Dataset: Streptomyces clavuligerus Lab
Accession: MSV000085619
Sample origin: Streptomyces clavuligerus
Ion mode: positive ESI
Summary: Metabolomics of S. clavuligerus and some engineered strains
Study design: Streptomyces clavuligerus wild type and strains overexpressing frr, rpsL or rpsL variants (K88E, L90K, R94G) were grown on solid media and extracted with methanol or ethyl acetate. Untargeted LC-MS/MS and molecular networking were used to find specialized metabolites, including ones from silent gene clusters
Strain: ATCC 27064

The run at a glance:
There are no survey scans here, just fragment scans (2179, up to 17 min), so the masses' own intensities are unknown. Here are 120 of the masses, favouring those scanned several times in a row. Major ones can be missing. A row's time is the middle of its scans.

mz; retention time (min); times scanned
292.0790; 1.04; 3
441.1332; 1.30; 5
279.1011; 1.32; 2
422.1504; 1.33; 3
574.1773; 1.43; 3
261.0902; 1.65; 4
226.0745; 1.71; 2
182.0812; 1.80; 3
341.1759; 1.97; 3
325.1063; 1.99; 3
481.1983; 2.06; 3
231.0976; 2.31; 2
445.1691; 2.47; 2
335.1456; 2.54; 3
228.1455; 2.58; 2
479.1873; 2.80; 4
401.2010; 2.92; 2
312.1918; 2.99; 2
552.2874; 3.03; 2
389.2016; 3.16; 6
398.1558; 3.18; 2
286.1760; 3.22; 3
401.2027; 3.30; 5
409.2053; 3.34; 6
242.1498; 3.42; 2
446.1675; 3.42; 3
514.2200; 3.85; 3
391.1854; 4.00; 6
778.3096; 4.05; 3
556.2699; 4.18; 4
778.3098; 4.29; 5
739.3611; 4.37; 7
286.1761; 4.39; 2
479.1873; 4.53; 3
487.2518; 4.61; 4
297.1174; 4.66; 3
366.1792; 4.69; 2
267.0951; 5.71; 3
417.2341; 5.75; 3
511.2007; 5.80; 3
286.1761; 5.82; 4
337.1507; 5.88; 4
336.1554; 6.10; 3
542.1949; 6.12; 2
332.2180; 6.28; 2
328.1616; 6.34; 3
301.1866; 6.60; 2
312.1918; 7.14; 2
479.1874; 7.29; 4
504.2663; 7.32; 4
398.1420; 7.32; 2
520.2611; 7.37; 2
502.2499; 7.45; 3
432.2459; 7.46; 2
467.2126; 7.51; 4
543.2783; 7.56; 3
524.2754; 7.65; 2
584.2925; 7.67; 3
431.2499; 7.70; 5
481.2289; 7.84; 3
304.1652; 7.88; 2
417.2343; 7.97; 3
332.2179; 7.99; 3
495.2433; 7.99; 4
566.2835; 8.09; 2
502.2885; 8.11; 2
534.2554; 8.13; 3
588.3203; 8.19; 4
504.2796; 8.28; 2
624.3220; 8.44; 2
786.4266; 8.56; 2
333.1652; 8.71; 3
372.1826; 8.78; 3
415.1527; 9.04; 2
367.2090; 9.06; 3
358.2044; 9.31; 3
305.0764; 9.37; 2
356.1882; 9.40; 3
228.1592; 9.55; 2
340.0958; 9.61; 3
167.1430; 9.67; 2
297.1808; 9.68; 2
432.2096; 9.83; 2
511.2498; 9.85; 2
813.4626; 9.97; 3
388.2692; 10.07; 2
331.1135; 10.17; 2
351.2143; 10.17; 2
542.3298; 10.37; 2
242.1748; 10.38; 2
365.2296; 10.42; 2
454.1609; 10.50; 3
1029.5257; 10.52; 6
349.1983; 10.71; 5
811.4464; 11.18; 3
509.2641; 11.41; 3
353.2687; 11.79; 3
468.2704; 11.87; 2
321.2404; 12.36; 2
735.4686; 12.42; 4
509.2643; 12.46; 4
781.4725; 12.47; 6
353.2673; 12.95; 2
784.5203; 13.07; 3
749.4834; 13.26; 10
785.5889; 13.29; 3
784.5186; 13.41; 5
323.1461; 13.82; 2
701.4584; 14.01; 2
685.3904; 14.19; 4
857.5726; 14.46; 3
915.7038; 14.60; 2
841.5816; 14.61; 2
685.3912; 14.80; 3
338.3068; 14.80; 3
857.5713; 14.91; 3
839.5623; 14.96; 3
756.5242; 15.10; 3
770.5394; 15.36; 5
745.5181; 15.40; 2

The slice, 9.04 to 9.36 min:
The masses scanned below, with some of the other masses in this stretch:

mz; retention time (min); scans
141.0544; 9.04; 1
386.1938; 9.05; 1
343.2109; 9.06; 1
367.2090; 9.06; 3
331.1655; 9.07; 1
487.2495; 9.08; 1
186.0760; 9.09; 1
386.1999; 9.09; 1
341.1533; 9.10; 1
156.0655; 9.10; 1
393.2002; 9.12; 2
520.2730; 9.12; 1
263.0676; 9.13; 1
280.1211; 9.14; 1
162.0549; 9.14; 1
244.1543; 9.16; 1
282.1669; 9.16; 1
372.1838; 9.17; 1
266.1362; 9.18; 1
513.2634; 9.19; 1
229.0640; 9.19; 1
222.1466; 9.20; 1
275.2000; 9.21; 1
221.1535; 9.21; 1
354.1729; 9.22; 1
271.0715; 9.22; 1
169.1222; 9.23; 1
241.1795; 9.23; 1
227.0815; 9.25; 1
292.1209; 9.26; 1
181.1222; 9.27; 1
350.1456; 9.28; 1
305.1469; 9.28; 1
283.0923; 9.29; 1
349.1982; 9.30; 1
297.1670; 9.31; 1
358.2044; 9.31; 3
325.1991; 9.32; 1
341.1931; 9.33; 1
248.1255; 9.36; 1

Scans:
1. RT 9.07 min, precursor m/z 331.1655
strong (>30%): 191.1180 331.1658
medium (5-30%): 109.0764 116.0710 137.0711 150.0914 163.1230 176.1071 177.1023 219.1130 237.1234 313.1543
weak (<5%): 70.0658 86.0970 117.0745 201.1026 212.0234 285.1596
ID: Ion C18H23N2O4+, likely [M+H]+ of C18H22N2O4; structure open.
Fragment ions: m/z 70.0658 C4H8N+; m/z 86.0970 C5H12N+; m/z 109.0764 C6H9N2+; m/z 116.0710 C5H10NO2+; m/z 137.0711 C7H9N2O+; m/z 150.0914 C9H12NO+; m/z 163.1230 C10H15N2+; m/z 176.1071 C11H14NO+; m/z 177.1023 C10H13N2O+; m/z 191.1180 C11H15N2O+; m/z 201.1026 C12H13N2O+; m/z 219.1130 C12H15N2O2+; m/z 237.1234 C12H17N2O3+; m/z 285.1596 C17H21N2O2+; m/z 313.1543 C18H21N2O3+; m/z 331.1658 C18H23N2O4+ (precursor)

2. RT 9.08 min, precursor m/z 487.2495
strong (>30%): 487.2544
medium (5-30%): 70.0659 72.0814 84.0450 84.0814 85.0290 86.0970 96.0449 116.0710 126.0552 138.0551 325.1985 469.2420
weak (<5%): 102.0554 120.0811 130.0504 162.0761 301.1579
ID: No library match. No confident formula. Mass differences fit C6H10O5 to 325.1985. Small ions: 138.0551 C7H8NO2+, 130.0504 C5H8NO3+, 126.0552 C6H8NO2+, 120.0811 C8H10N+, 116.0710 C5H10NO2+, 102.0554 C4H8NO2+, 96.0449 C5H6NO+, 86.0970 C5H12N+, 85.0290 C4H5O2+, 84.0814 C5H10N+, 84.0450 C4H6NO+, 72.0814 C4H10N+.

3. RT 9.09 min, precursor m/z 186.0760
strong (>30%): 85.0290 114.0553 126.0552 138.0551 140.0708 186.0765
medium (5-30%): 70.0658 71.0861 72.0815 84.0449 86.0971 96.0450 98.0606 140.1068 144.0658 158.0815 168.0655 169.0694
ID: Composition C8H12NO4+; not identified further.
Fragment ions: m/z 70.0658 C4H8N+; m/z 71.0861 C5H11+; m/z 72.0815 C4H10N+; m/z 84.0449 C4H6NO+; m/z 85.0290 C4H5O2+; m/z 86.0971 C5H12N+; m/z 96.0450 C5H6NO+; m/z 98.0606 C5H8NO+; m/z 114.0553 C5H8NO2+; m/z 126.0552 C6H8NO2+; m/z 138.0551 C7H8NO2+; m/z 140.0708 C7H10NO2+; m/z 144.0658 C6H10NO3+; m/z 158.0815 C7H12NO3+; m/z 168.0655 C8H10NO3+; m/z 186.0765 C8H12NO4+ (precursor)

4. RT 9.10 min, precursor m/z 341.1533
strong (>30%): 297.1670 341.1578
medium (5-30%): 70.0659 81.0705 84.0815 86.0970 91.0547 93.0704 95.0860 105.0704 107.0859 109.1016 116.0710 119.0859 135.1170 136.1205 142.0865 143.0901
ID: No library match. No confident formula. Small ions: 142.0865 C7H12NO2+, 135.1170 C10H15+, 119.0859 C9H11+, 116.0710 C5H10NO2+, 109.1016 C8H13+, 107.0859 C8H11+, 105.0704 C8H9+, 95.0860 C7H11+, 93.0704 C7H9+, 91.0547 C7H7+, 86.0970 C5H12N+, 81.0705 C6H9+.

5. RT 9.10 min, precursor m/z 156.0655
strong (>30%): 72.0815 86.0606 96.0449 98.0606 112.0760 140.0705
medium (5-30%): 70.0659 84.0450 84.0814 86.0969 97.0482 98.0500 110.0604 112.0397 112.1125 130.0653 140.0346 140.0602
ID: Composition C7H10NO3+; not identified further.
Fragment ions: m/z 70.0659 C4H8N+; m/z 72.0815 C4H10N+; m/z 84.0450 C4H6NO+; m/z 84.0814 C5H10N+; m/z 86.0606 C4H8NO+; m/z 96.0449 C5H6NO+; m/z 98.0606 C5H8NO+; m/z 110.0604 C6H8NO+; m/z 112.0397 C5H6NO2+; m/z 112.0760 C6H10NO+; m/z 140.0346 C6H6NO3+

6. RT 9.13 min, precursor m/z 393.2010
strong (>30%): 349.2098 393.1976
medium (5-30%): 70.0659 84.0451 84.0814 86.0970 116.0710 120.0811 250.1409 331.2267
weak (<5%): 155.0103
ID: Ion C18H30N2NaO6+, likely [M+Na]+ of C18H30N2O6; structure open. Class: Carboxylic acids and derivatives.
Fragment ions: m/z 70.0659 C4H8N+; m/z 84.0451 C4H6NO+; m/z 84.0814 C5H10N+; m/z 86.0970 C5H12N+; m/z 116.0710 C5H10NO2+; m/z 120.0811 C8H10N+; m/z 250.1409 C12H21NNaO3+; m/z 349.2098 C17H30N2NaO4+; m/z 393.1976 C18H30N2NaO6+ (precursor)

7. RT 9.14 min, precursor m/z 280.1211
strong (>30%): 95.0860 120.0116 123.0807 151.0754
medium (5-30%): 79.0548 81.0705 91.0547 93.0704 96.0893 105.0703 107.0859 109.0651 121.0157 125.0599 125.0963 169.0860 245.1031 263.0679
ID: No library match. Candidate ion formulas, none certain: C11H22NO5S+ 0.75. Top candidate: [M+H]+ of C11H21NO5S. If C11H22NO5S+: assigned ions: 169.0860 C9H13O3+, 151.0754 C9H11O2+, 125.0963 C8H13O+, 125.0599 C7H9O2+, 123.0807 C8H11O+, 120.0116 C3H6NO2S+, 109.0651 C7H9O+, 107.0859 C8H11+, 105.0703 C8H9+, 95.0860 C7H11+, 93.0704 C7H9+, 91.0547 C7H7+, 81.0705 C6H9+, 79.0548 C6H7+.

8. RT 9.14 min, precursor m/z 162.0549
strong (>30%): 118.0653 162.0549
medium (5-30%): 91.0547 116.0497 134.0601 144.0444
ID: Level 2: Indole-3-carboxylic acid | C9H7NO2 | [M+H]+ | O=C(O)c1c[nH]c2ccccc12. Class: Organoheterocyclic compounds > Indoles and derivatives.
Fragment ions: m/z 91.0547 C7H7+; m/z 116.0497 C8H6N+; m/z 118.0653 C8H8N+; m/z 134.0601 C8H8NO+; m/z 144.0444 C9H6NO+; m/z 162.0549 C9H8NO2+ (precursor)

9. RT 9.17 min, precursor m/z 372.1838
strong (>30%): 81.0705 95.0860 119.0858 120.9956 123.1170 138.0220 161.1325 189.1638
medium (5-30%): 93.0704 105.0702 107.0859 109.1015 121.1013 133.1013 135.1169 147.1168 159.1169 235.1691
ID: Composition C18H30NO5S+; not identified further. Another ion of the same compound would help confirm this.
Fragment ions: m/z 81.0705 C6H9+; m/z 93.0704 C7H9+; m/z 95.0860 C7H11+; m/z 105.0702 C8H9+; m/z 107.0859 C8H11+; m/z 109.1015 C8H13+; m/z 119.0858 C9H11+; m/z 120.9956 C3H5O3S+; m/z 121.1013 C9H13+; m/z 123.1170 C9H15+; m/z 133.1013 C10H13+; m/z 135.1169 C10H15+; m/z 138.0220 C3H8NO3S+; m/z 147.1168 C11H15+; m/z 159.1169 C12H15+; m/z 161.1325 C12H17+; m/z 189.1638 C14H21+; m/z 235.1691 C15H23O2+

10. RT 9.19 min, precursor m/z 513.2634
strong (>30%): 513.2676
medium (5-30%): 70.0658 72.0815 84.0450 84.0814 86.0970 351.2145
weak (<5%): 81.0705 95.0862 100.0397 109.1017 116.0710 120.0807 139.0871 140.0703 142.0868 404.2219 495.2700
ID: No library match. No confident formula. Small ions: 142.0868 C7H12NO2+, 139.0871 C7H11N2O+, 120.0807 C8H10N+, 116.0710 C5H10NO2+, 109.1017 C8H13+, 100.0397 C4H6NO2+, 95.0862 C7H11+, 86.0970 C5H12N+, 84.0814 C5H10N+, 84.0450 C4H6NO+, 81.0705 C6H9+, 72.0815 C4H10N+.

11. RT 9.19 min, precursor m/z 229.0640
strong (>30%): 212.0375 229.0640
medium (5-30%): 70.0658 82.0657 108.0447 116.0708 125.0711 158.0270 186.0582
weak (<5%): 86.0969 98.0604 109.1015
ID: Composition C9H13N2O3S+; not identified further. Class: Carboxylic acids and derivatives.
Fragment ions: m/z 70.0658 C4H8N+; m/z 82.0657 C5H8N+; m/z 98.0604 C5H8NO+; m/z 108.0447 C6H6NO+; m/z 109.1015 C8H13+; m/z 116.0708 C5H10NO2+; m/z 125.0711 C6H9N2O+; m/z 158.0270 C6H8NO2S+; m/z 186.0582 C8H12NO2S+; m/z 212.0375 C9H10NO3S+; m/z 229.0640 C9H13N2O3S+ (precursor)

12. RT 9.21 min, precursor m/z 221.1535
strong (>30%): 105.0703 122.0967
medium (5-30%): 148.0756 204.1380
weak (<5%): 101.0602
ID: Ion C14H21O2+, likely [M+H]+ of C14H20O2; structure open.
Possible structures for C14H20O2 [M+H]+ (probability): 47% 2-Phenylethyl hexanoate, CCCCCC(=O)OCCc1ccccc1; 53% other
Fragment ions: m/z 101.0602 C5H9O2+; m/z 105.0703 C8H9+

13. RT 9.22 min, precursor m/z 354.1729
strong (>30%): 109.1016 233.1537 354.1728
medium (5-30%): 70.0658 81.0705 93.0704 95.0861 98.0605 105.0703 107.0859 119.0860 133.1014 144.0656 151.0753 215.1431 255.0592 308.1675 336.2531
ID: Ion C18H28NO4S+, likely [M+H]+ of C18H27NO4S; structure open.
Fragment ions: m/z 70.0658 C4H8N+; m/z 81.0705 C6H9+; m/z 93.0704 C7H9+; m/z 95.0861 C7H11+; m/z 98.0605 C5H8NO+; m/z 105.0703 C8H9+; m/z 107.0859 C8H11+; m/z 109.1016 C8H13+; m/z 119.0860 C9H11+; m/z 133.1014 C10H13+; m/z 144.0656 C6H10NO3+; m/z 151.0753 C9H11O2+; m/z 215.1431 C15H19O+; m/z 233.1537 C15H21O2+; m/z 308.1675 C17H26NO2S+; m/z 354.1728 C18H28NO4S+ (precursor)

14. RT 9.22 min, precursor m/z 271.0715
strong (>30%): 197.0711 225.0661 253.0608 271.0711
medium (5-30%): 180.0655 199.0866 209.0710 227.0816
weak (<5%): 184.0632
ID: Ion C14H11N2O4+, likely [M+H]+ of C14H10N2O4; structure open.
Fragment ions: m/z 197.0711 C12H9N2O+; m/z 199.0866 C12H11N2O+; m/z 209.0710 C13H9N2O+; m/z 225.0661 C13H9N2O2+; m/z 227.0816 C13H11N2O2+; m/z 253.0608 C14H9N2O3+; m/z 271.0711 C14H11N2O4+ (precursor)

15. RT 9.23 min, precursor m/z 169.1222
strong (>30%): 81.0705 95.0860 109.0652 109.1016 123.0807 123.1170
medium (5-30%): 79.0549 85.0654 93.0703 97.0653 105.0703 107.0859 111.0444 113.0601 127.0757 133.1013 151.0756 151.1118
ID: Composition C10H17O2+; not identified further.
Fragment ions: m/z 79.0549 C6H7+; m/z 81.0705 C6H9+; m/z 85.0654 C5H9O+; m/z 93.0703 C7H9+; m/z 95.0860 C7H11+; m/z 97.0653 C6H9O+; m/z 105.0703 C8H9+; m/z 107.0859 C8H11+; m/z 109.0652 C7H9O+; m/z 109.1016 C8H13+; m/z 111.0444 C6H7O2+; m/z 113.0601 C6H9O2+; m/z 123.0807 C8H11O+; m/z 123.1170 C9H15+; m/z 127.0757 C7H11O2+; m/z 133.1013 C10H13+; m/z 151.1118 C10H15O+

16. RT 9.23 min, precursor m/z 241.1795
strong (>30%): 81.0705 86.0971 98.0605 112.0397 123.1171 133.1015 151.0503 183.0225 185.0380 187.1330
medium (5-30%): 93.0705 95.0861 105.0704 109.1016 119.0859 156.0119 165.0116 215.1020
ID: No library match. No confident formula. Small ions: 123.1171 C9H15+, 109.1016 C8H13+, 95.0861 C7H11+, 93.0705 C7H9+, 81.0705 C6H9+.

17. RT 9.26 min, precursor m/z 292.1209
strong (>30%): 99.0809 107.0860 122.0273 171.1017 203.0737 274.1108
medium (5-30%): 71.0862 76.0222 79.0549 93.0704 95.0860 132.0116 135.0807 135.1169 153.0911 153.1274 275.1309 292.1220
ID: Ion C12H22NO5S+, likely [M+H]+ of C12H21NO5S; structure open. Class: Carboxylic acids and derivatives.
Fragment ions: m/z 71.0862 C5H11+; m/z 76.0222 C2H6NS+; m/z 79.0549 C6H7+; m/z 93.0704 C7H9+; m/z 95.0860 C7H11+; m/z 99.0809 C6H11O+; m/z 107.0860 C8H11+; m/z 122.0273 C3H8NO2S+; m/z 132.0116 C4H6NO2S+; m/z 135.0807 C9H11O+; m/z 135.1169 C10H15+; m/z 153.0911 C9H13O2+; m/z 153.1274 C10H17O+; m/z 171.1017 C9H15O3+; m/z 203.0737 C9H15O3S+; m/z 274.1108 C12H20NO4S+; m/z 292.1220 C12H22NO5S+ (precursor)

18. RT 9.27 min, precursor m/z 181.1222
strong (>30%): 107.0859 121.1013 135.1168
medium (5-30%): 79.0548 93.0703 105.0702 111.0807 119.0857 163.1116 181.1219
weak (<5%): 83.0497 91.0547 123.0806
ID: Level 3: C11H16O2 | [M+H]+ | Dihydroactinidiolide or isomer | CC1(C)CCCC2(C)OC(=O)C=C12. (Benzofurans).
Fragment ions: m/z 79.0548 C6H7+; m/z 91.0547 C7H7+; m/z 93.0703 C7H9+; m/z 105.0702 C8H9+; m/z 107.0859 C8H11+; m/z 111.0807 C7H11O+; m/z 119.0857 C9H11+; m/z 121.1013 C9H13+; m/z 123.0806 C8H11O+; m/z 135.1168 C10H15+; m/z 163.1116 C11H15O+; m/z 181.1219 C11H17O2+ (precursor)

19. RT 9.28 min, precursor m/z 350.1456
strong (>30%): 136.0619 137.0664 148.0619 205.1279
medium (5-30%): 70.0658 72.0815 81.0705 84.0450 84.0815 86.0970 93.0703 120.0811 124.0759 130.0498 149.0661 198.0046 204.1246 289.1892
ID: Ion C15H20N5O5+, likely [M+H]+ of C15H19N5O5; structure open.
Possible structures for C15H19N5O5 [M+H]+ (probability): 16% CC(C)=CCNc1ncnc2c1ncn2C1OC(C(=O)O)C(O)C1O (in silico); 84% other
Fragment ions: m/z 70.0658 C4H8N+; m/z 72.0815 C4H10N+; m/z 81.0705 C6H9+; m/z 84.0450 C4H6NO+; m/z 84.0815 C5H10N+; m/z 86.0970 C5H12N+; m/z 93.0703 C7H9+; m/z 120.0811 C8H10N+; m/z 124.0759 C7H10NO+; m/z 130.0498 C5H8NO3+; m/z 136.0619 C5H6N5+; m/z 148.0619 C6H6N5+; m/z 204.1246 C10H14N5+

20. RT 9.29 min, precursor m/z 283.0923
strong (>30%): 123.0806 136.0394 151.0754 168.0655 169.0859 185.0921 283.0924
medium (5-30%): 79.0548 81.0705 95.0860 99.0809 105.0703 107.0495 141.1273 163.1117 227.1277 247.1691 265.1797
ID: Tentative composition C12H15N2O6+.
Possible structures for C12H14N2O6 [M+H]+ (probability): 33% Dinoseb acetate, CCC(C)c1cc([N+](=O)[O-])cc([N+](=O)[O-])c1OC(C)=O; 67% other
Fragment ions: m/z 79.0548 C6H7+; m/z 81.0705 C6H9+; m/z 95.0860 C7H11+; m/z 99.0809 C6H11O+; m/z 105.0703 C8H9+; m/z 107.0495 C7H7O+; m/z 123.0806 C8H11O+; m/z 136.0394 C7H6NO2+; m/z 151.0754 C9H11O2+; m/z 163.1117 C11H15O+; m/z 168.0655 C8H10NO3+; m/z 169.0859 C9H13O3+; m/z 185.0921 C8H13N2O3+; m/z 283.0924 C12H15N2O6+ (precursor)

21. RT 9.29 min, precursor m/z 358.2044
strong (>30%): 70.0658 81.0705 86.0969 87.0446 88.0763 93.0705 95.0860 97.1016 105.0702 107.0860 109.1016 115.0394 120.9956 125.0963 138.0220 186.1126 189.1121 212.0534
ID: C18H32NO4S+ fits the precursor's mass; [M+H]+ of C18H31NO4S. Structure not assigned.
Fragment ions: m/z 70.0658 C4H8N+; m/z 81.0705 C6H9+; m/z 86.0969 C5H12N+; m/z 87.0446 C4H7O2+; m/z 88.0763 C4H10NO+; m/z 93.0705 C7H9+; m/z 95.0860 C7H11+; m/z 97.1016 C7H13+; m/z 105.0702 C8H9+; m/z 107.0860 C8H11+; m/z 109.1016 C8H13+; m/z 115.0394 C5H7O3+; m/z 120.9956 C3H5O3S+; m/z 125.0963 C8H13O+; m/z 138.0220 C3H8NO3S+; m/z 186.1126 C9H16NO3+; m/z 189.1121 C9H17O4+

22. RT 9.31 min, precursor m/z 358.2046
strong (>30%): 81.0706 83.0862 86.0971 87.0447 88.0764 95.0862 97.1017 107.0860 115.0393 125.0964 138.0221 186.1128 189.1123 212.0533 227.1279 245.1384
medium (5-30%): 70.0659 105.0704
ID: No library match. Candidate ion formulas, none certain: C18H32NO4S+ 0.85. Top candidate: [M+H]+ of C18H31NO4S. If C18H32NO4S+: peaks explained: 227.1279 C12H19O4+, 189.1123 C9H17O4+, 186.1128 C9H16NO3+, 138.0221 C3H8NO3S+, 125.0964 C8H13O+, 115.0393 C5H7O3+, 107.0860 C8H11+, 105.0704 C8H9+, 97.1017 C7H13+, 95.0862 C7H11+, 88.0764 C4H10NO+, 87.0447 C4H7O2+, 86.0971 C5H12N+, 83.0862 C6H11+, 81.0706 C6H9+, 70.0659 C4H8N+.

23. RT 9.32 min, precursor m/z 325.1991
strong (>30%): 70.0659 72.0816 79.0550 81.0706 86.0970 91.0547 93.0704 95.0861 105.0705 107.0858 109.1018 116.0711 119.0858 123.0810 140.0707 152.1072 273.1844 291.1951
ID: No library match. No confident formula. Small ions: 152.1072 C9H14NO+, 123.0810 C8H11O+, 119.0858 C9H11+, 116.0711 C5H10NO2+, 109.1018 C8H13+, 107.0858 C8H11+, 105.0705 C8H9+, 95.0861 C7H11+, 93.0704 C7H9+, 91.0547 C7H7+, 86.0970 C5H12N+, 81.0706 C6H9+.

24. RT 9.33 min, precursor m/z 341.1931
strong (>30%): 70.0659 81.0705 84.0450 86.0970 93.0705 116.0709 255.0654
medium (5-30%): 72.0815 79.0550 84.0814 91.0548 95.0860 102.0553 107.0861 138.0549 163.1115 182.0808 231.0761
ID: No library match. No confident formula. Small ions: 138.0549 C7H8NO2+, 116.0709 C5H10NO2+, 107.0861 C8H11+, 102.0553 C4H8NO2+, 95.0860 C7H11+, 93.0705 C7H9+, 91.0548 C7H7+, 86.0970 C5H12N+, 84.0814 C5H10N+, 84.0450 C4H6NO+, 81.0705 C6H9+, 72.0815 C4H10N+.

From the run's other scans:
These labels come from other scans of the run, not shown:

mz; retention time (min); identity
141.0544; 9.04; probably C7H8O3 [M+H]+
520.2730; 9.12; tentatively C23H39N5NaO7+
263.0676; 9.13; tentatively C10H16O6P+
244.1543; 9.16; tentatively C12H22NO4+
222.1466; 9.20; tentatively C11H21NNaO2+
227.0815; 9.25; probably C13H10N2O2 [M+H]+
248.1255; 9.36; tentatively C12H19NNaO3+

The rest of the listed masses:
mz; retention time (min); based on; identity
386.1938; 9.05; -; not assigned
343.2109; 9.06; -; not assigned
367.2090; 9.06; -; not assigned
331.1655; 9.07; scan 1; probably C18H22N2O4 [M+H]+
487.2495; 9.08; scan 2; not assigned
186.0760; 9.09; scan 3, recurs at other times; C8H12NO4+ (perhaps background, or a peak's tail)
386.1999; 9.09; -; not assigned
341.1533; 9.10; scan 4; not assigned
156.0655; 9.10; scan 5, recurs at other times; C7H10NO3+ (perhaps background, or a peak's tail)
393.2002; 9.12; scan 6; probably C18H30N2O6 [M+Na]+
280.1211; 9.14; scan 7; not assigned
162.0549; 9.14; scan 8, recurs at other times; putatively Indole-3-carboxylic acid, C9H7NO2 [M+H]+ (perhaps background, or a peak's tail)
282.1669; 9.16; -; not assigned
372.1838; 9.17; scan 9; probably C18H30NO5S+
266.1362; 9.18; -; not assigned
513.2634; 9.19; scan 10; not assigned
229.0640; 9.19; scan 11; C9H13N2O3S+
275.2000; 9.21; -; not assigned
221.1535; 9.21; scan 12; probably C14H20O2 [M+H]+
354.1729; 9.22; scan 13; probably C18H27NO4S [M+H]+
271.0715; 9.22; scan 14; probably C14H10N2O4 [M+H]+
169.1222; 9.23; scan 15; C10H17O2+
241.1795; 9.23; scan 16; not assigned
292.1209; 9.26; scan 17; probably C12H21NO5S [M+H]+
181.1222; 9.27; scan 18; tentatively Dihydroactinidiolide or an isomer, C11H16O2 [M+H]+
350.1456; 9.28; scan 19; probably C15H19N5O5 [M+H]+
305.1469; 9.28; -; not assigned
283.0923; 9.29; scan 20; tentatively C12H15N2O6+
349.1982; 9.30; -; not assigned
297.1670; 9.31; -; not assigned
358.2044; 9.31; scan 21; probably C18H31NO4S [M+H]+
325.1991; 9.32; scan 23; not assigned
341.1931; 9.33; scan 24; not assigned